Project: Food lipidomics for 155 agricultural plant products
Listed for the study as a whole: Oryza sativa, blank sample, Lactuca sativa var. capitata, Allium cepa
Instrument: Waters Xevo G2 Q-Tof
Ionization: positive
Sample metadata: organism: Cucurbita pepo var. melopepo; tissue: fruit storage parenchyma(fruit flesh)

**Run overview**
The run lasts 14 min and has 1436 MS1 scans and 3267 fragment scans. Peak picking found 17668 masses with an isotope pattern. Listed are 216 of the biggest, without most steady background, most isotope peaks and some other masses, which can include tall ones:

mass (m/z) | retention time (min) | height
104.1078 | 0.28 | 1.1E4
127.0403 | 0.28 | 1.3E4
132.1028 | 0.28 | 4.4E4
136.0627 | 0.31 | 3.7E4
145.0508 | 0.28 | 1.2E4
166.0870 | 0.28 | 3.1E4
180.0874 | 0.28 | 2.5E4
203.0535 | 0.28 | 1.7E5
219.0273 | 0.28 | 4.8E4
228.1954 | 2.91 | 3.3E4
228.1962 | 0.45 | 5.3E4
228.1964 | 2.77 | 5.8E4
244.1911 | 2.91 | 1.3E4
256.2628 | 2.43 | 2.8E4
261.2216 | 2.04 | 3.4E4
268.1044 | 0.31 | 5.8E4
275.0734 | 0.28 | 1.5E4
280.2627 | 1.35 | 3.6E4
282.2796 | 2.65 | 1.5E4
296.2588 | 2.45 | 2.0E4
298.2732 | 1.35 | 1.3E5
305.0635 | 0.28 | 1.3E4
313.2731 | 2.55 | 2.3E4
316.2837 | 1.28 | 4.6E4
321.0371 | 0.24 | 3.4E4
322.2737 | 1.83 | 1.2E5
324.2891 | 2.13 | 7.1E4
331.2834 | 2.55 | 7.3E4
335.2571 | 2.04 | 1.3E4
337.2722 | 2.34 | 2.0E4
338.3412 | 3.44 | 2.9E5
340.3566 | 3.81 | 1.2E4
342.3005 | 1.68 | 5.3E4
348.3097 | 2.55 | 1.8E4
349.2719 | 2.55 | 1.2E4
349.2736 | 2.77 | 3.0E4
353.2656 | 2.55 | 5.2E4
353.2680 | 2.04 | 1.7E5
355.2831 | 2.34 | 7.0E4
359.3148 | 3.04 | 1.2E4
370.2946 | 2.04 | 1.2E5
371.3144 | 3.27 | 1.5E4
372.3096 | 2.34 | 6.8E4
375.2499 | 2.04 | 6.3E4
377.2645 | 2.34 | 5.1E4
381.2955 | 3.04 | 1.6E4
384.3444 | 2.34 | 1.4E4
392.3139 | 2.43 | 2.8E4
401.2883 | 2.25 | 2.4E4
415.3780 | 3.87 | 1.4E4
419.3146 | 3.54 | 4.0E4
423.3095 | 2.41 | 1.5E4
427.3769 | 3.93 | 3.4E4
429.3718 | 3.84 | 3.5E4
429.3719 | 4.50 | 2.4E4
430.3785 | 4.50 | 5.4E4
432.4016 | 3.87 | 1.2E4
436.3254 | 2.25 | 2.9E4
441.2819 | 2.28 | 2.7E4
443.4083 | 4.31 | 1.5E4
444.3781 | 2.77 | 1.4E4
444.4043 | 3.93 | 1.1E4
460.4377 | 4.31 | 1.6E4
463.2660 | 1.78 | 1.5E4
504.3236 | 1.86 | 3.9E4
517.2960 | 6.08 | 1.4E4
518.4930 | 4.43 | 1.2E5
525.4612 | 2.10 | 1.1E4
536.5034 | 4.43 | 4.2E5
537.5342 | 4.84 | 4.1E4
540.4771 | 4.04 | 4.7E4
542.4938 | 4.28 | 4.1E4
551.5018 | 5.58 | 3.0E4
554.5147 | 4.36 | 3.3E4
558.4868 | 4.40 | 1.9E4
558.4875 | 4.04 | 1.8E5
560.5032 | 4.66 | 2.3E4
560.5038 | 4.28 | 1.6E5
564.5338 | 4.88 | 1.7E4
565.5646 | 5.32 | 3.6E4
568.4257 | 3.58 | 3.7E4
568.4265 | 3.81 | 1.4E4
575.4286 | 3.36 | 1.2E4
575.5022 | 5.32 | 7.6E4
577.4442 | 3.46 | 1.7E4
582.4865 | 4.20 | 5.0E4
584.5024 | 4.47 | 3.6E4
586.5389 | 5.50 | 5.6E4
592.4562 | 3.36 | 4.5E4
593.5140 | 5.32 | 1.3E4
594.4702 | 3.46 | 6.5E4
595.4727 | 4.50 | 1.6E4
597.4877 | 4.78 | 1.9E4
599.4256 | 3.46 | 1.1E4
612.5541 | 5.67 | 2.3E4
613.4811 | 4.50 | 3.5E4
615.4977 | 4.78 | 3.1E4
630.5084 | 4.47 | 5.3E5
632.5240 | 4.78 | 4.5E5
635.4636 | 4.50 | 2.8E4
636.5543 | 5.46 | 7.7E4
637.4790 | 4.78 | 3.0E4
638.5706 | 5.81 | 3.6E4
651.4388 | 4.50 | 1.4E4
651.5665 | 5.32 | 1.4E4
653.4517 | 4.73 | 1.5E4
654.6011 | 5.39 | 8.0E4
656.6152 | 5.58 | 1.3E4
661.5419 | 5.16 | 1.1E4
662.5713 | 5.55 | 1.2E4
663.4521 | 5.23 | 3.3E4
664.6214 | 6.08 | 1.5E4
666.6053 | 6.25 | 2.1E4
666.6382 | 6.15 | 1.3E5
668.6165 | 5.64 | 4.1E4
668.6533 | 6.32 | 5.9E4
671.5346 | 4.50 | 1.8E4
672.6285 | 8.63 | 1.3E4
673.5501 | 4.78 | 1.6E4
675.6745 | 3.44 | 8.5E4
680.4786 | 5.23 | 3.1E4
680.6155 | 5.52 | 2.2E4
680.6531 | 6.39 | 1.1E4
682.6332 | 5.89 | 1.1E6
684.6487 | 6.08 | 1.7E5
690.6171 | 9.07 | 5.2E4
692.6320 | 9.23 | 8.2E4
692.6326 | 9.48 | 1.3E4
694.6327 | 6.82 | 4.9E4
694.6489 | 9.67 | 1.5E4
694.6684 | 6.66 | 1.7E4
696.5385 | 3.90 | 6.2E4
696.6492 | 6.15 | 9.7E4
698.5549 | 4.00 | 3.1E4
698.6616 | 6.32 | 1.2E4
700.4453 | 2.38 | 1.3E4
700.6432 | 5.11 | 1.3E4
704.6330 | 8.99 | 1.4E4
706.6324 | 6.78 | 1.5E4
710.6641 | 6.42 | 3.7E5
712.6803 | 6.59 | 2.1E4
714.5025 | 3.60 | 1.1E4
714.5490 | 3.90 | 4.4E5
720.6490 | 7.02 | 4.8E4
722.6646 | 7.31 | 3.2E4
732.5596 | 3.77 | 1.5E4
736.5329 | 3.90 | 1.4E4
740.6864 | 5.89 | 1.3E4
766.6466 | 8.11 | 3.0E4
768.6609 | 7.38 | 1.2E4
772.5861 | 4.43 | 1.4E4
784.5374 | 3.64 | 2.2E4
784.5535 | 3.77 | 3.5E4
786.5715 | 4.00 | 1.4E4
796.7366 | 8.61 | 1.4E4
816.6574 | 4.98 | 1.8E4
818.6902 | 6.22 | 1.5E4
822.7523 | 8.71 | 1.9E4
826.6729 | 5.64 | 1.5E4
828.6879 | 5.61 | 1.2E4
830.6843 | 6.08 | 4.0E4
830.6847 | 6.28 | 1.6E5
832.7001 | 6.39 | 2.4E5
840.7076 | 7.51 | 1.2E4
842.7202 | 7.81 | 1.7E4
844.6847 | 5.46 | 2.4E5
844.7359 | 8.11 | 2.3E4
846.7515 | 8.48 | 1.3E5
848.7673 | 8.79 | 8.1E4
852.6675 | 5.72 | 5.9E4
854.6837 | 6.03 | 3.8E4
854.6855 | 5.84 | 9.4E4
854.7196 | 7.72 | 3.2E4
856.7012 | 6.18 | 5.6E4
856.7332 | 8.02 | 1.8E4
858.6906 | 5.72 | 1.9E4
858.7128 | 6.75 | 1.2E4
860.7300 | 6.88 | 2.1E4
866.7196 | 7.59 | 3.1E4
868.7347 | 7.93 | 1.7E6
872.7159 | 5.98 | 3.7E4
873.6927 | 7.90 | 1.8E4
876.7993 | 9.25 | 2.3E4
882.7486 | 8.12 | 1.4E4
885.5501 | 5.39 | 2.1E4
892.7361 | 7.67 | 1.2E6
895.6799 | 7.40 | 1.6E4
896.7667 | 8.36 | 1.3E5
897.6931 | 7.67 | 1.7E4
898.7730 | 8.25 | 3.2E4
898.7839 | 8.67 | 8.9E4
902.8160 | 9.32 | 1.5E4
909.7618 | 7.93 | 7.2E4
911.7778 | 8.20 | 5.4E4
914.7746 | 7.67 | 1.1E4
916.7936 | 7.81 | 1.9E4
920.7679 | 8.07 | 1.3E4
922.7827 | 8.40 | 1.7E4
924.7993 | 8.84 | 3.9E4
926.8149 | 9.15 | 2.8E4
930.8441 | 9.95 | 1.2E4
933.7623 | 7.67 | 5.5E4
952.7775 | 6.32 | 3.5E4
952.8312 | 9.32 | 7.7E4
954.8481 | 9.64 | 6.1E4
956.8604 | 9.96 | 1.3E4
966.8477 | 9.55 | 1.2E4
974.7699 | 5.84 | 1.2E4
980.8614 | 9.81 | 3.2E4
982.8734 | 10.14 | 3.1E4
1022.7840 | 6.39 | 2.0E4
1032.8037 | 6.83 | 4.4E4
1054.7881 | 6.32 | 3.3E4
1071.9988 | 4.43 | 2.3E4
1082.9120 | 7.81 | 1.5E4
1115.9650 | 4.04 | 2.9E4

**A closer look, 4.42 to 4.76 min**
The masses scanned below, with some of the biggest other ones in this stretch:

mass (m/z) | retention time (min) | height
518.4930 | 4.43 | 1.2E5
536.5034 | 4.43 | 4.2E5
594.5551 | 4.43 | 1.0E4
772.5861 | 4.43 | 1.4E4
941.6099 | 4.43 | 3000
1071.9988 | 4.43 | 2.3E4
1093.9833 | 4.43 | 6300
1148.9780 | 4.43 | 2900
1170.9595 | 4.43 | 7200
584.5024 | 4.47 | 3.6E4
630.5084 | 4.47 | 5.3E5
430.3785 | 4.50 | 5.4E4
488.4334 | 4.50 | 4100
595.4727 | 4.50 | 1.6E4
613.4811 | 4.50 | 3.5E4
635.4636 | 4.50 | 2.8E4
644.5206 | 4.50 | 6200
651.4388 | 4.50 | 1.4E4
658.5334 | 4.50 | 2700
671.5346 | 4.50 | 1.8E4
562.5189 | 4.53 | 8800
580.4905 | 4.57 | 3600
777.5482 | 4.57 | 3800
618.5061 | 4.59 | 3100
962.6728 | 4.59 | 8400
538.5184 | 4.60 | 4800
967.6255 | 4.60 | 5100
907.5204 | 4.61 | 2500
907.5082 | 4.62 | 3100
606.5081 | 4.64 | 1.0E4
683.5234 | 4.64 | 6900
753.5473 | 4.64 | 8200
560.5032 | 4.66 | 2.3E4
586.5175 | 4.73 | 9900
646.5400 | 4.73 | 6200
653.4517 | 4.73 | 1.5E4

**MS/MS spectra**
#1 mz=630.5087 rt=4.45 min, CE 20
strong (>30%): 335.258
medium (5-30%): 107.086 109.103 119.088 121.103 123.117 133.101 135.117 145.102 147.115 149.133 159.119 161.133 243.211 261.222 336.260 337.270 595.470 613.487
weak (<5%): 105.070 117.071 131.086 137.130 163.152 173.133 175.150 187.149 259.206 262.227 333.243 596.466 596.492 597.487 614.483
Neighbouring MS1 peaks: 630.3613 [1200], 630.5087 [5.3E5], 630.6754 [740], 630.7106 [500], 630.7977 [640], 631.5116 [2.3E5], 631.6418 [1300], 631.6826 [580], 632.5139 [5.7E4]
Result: [M+NH4]+ of DG 18:3_18:3, C39H64O5 (rule-based lipid annotation). Chain lengths come from the fragments; sn-positions and double-bond positions are open.
Peaks:
613.487 C39H65O5+
596.466 C38H62NO4+
595.470 C39H63O4+
337.270 C21H37O3+
335.258 C21H35O3+
261.222 C18H29O+
243.211 C18H27+
173.133 C13H17+
161.133 C12H17+
149.133 C11H17+
147.115 C11H15+
145.102 C11H13+
135.117 C10H15+
133.101 C10H13+
131.086 C10H11+
123.117 C9H15+
121.103 C9H13+
109.103 C8H13+
107.086 C8H11+

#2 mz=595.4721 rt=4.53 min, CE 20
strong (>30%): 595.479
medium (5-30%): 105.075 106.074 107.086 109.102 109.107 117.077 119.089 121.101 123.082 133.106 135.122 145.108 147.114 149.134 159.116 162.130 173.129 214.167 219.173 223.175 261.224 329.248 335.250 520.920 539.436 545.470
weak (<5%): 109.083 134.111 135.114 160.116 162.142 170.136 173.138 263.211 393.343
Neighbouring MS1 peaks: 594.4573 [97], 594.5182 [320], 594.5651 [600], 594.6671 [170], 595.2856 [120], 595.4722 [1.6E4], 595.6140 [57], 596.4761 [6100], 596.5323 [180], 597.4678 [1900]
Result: Comes out with scan 1, and the two masses fit one molecule, C39H64O5, as [M+NH4]+ there and [M+H-H2O]+ here. Without that clue: Fragments with one fitting formula: 149.134 C11H17+, 123.082 C8H11O+, 109.102 C8H13+, 107.086 C8H11+.

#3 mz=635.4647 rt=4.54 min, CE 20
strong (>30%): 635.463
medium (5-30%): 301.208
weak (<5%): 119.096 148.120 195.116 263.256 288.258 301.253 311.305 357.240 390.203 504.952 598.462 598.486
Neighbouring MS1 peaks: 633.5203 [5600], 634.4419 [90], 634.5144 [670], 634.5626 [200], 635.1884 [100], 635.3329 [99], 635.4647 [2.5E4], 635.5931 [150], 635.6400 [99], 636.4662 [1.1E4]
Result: Appears at about the same time as scan 1, and the two masses fit one molecule, C39H64O5, as [M+NH4]+ there and [M+Na]+ here. That would make the ion C39H64NaO5+.

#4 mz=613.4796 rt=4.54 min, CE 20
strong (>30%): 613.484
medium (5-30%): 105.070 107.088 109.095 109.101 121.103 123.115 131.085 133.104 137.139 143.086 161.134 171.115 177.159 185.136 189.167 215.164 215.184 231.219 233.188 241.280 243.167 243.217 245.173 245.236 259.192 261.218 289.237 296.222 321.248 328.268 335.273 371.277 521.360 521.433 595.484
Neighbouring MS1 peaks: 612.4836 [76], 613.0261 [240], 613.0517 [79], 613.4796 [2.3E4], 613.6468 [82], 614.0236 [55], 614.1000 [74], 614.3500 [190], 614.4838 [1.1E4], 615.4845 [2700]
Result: Elutes with scan 1, and the two masses fit one molecule, C39H64O5, as [M+NH4]+ there and [M+H]+ here. The ion is then C39H65O5+.

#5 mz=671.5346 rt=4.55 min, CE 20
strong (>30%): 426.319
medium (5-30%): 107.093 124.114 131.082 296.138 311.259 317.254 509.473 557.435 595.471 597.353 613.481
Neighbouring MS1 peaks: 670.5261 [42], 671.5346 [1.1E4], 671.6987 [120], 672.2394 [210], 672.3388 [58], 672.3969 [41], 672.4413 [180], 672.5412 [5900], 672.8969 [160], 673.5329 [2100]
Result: Ion formula C41H71N2O5+; adduct and structure open. This ion alone may not settle the call. (p = 0.96).
Peaks:
613.481 C39H65O5+
595.471 C39H63O4+
426.319 C24H44NO5+
311.259 C19H35O3+
131.082 C5H11N2O2+

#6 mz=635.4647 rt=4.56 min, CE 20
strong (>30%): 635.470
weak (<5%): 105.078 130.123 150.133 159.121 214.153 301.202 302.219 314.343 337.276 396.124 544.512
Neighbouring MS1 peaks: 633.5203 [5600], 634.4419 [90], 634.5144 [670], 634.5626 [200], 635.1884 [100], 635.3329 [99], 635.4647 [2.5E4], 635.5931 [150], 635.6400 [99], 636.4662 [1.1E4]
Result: Appears at about the same time as scan 1, and together they fit one molecule, C39H64O5, as [M+NH4]+ there and [M+Na]+ here. That would make the ion C39H64NaO5+.

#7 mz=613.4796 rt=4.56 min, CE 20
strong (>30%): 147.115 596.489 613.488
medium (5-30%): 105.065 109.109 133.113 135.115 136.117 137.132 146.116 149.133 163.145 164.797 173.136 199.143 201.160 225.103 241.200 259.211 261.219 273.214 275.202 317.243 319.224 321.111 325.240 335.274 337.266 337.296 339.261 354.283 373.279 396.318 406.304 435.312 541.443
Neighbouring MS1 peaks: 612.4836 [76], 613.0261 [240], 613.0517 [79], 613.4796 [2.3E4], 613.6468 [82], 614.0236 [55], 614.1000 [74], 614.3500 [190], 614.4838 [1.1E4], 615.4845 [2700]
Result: Elutes with scan 1, and together they fit one molecule, C39H64O5, as [M+NH4]+ there and [M+H]+ here. So this ion is probably C39H65O5+.

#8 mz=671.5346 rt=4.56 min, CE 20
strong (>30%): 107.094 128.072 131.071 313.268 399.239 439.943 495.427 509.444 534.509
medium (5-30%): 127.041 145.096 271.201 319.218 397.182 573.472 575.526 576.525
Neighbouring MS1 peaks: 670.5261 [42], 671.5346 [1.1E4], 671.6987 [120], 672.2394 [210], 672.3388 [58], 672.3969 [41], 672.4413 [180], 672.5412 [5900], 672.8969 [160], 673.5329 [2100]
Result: Ion formula C41H71N2O5+; adduct and structure open. This ion alone may not settle the call. (p = 0.95).
Peaks:
575.526 C40H67N2+
573.472 C40H61O2+
319.218 C22H27N2+
271.201 C14H27N2O3+
145.096 C6H13N2O2+
131.071 C6H11O3+
128.072 C6H10NO2+

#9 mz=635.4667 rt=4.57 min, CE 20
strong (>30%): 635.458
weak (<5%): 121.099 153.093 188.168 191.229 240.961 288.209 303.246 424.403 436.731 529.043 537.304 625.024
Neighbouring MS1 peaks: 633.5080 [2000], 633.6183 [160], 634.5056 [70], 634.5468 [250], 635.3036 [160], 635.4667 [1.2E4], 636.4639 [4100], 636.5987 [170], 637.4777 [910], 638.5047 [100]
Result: Appears at about the same time as scan 1, and the two masses fit one molecule, C39H64O5, as [M+NH4]+ there and [M+Na]+ here. That would make the ion C39H64NaO5+.

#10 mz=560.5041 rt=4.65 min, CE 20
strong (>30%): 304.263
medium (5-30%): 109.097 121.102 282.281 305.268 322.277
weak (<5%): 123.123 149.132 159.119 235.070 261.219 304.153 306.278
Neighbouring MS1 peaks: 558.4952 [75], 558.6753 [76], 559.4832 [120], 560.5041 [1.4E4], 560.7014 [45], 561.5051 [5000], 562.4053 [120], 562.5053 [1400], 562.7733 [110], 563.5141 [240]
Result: A weak lead: Cer 36:4;O2, C36H65NO3, [M+H]+. A better scan would help confirm this. (p = 0.69).
Peaks:
322.277 C20H36NO2+
304.263 C20H34NO+
282.281 C18H36NO+
121.102 C9H13+

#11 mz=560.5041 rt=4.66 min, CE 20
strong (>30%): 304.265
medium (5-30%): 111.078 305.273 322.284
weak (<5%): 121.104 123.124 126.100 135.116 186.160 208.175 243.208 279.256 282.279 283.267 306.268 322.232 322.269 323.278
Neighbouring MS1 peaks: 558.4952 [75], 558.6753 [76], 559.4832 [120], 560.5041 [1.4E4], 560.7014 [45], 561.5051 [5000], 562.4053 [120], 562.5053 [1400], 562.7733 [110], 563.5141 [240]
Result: A weak lead: Cer 36:4;O2, C36H65NO3, [M+H]+. A better scan would help confirm this. (p = 0.69).
Peaks:
304.265 C20H34NO+
282.279 C18H36NO+

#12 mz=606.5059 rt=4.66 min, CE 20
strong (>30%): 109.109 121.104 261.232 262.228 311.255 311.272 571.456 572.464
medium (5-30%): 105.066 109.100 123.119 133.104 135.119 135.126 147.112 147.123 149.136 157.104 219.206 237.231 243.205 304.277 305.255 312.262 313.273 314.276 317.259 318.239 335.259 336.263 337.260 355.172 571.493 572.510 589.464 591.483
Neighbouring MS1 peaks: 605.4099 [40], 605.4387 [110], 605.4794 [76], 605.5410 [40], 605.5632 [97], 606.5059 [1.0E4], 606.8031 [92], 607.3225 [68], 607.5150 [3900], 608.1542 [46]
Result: Ion formula C37H68NO5+; adduct and structure open.

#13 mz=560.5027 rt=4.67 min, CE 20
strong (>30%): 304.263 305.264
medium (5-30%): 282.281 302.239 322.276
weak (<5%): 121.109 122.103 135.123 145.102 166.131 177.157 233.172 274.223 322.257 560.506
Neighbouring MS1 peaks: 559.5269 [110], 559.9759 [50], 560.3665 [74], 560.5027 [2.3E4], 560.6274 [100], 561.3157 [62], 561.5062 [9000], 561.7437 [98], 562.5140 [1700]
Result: A weak lead: Cer 36:4;O2, C36H65NO3, [M+H]+. A better scan would help confirm this. (p = 0.69).
Peaks:
560.506 C36H66NO3+ precursor
322.276 C20H36NO2+
304.263 C20H34NO+
282.281 C18H36NO+

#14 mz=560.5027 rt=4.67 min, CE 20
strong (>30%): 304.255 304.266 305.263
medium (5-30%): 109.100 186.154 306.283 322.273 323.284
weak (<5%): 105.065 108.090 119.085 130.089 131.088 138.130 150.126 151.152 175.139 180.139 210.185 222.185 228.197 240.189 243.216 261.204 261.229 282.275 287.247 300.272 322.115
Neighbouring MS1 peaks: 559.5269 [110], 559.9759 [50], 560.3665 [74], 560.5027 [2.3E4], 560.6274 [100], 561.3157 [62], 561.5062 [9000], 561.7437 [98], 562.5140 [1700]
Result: Best ion formula, uncertain: C36H66NO3+. A better scan would help confirm this. Much of the strong signal is not assigned to this ion.

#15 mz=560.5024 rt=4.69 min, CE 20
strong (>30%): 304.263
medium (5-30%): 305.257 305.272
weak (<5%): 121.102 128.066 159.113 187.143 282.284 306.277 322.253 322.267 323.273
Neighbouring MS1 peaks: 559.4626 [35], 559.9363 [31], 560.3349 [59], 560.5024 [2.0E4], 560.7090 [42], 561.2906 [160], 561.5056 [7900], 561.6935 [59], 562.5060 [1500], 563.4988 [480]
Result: A weak lead: Cer 36:4;O2, C36H65NO3, [M+H]+. A better scan would help confirm this. (p = 0.69).
Peaks:
304.263 C20H34NO+

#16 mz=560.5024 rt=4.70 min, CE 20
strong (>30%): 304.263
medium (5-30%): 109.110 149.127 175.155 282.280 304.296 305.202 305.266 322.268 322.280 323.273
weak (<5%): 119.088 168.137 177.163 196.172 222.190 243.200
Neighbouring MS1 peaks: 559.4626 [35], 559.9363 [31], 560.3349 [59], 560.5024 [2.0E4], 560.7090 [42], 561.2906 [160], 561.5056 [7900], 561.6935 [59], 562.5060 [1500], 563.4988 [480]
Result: Probably Cer 36:4;O2, C36H65NO3, as [M+H]+. (p = 0.75).
Peaks:
304.263 C20H34NO+
282.280 C18H36NO+

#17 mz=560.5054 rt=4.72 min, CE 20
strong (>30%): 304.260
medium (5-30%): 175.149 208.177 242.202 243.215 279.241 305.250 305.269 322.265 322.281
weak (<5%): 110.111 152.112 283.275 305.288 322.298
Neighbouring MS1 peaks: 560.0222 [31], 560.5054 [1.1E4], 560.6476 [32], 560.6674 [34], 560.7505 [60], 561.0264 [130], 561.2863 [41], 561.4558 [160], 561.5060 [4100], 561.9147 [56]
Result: Best ion formula, uncertain: C36H66NO3+. A better scan would help confirm this. Much of the strong signal is not assigned to this ion.

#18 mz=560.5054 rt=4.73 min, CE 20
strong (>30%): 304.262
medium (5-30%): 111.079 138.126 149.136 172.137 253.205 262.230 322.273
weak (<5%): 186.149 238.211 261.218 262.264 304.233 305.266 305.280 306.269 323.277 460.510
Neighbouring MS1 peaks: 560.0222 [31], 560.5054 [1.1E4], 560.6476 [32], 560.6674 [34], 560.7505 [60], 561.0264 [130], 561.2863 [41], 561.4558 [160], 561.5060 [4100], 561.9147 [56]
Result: A weak lead: Cer 36:4;O2, C36H65NO3, [M+H]+. A better scan would help confirm this. (p = 0.69).
Peaks:
322.273 C20H36NO2+
304.262 C20H34NO+
186.149 C10H20NO2+
111.079 C7H11O+

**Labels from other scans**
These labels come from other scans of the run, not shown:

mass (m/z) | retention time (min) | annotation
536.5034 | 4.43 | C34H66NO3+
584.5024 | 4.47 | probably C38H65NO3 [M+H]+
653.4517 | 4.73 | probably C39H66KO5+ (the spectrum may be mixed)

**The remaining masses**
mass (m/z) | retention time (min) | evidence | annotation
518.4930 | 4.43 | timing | probably [M+H-H2O]+ of the molecule that gives 536.5034 (C34H65NO3)
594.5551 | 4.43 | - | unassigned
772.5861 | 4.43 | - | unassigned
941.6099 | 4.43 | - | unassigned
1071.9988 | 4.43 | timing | probably [2M+H]+ of the molecule that gives 536.5034 (C34H65NO3)
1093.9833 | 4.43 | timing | probably [2M+Na]+ of the molecule that gives 536.5034 (C34H65NO3)
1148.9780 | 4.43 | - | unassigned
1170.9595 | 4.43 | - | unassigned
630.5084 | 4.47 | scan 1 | DG 18:3_18:3, C39H64O5 [M+NH4]+
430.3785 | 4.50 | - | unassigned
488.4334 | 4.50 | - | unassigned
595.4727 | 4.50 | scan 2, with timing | probably [M+H-H2O]+ of the molecule that gives 630.5084 (DG 18:3_18:3)
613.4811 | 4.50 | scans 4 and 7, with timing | probably [M+H]+ of the molecule that gives 630.5084 (DG 18:3_18:3)
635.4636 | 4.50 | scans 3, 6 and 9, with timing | probably [M+Na]+ of the molecule that gives 630.5084 (DG 18:3_18:3)
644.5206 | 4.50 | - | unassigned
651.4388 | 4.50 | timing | probably [M+K]+ of the molecule that gives 630.5084 (DG 18:3_18:3)
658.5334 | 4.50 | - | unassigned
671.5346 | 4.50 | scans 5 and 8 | probably C41H71N2O5+
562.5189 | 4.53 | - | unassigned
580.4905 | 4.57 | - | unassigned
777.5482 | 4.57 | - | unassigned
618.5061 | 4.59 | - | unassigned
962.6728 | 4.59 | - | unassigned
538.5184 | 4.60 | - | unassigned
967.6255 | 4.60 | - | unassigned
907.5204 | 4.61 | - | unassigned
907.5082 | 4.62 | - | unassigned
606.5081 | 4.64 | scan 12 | probably C37H68NO5+
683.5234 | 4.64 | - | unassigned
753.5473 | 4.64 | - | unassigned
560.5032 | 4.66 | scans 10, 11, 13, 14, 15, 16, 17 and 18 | likely Cer 36:4;O2, C36H65NO3 [M+H]+
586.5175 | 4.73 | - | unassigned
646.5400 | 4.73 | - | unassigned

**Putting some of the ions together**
- At 4.43 min, 4 masses probably come from one molecule, C34H65NO3: 536.5034 [M+H]+, 518.4930 [M+H-H2O]+, 1071.9988 [2M+H]+ and 1093.9833 [2M+Na]+.
- At 4.47 min, 5 masses probably come from one molecule, DG 18:3_18:3 (C39H64O5): 630.5084 [M+NH4]+, 613.4811 [M+H]+, 635.4636 [M+Na]+, 651.4388 [M+K]+ and 595.4727 [M+H-H2O]+.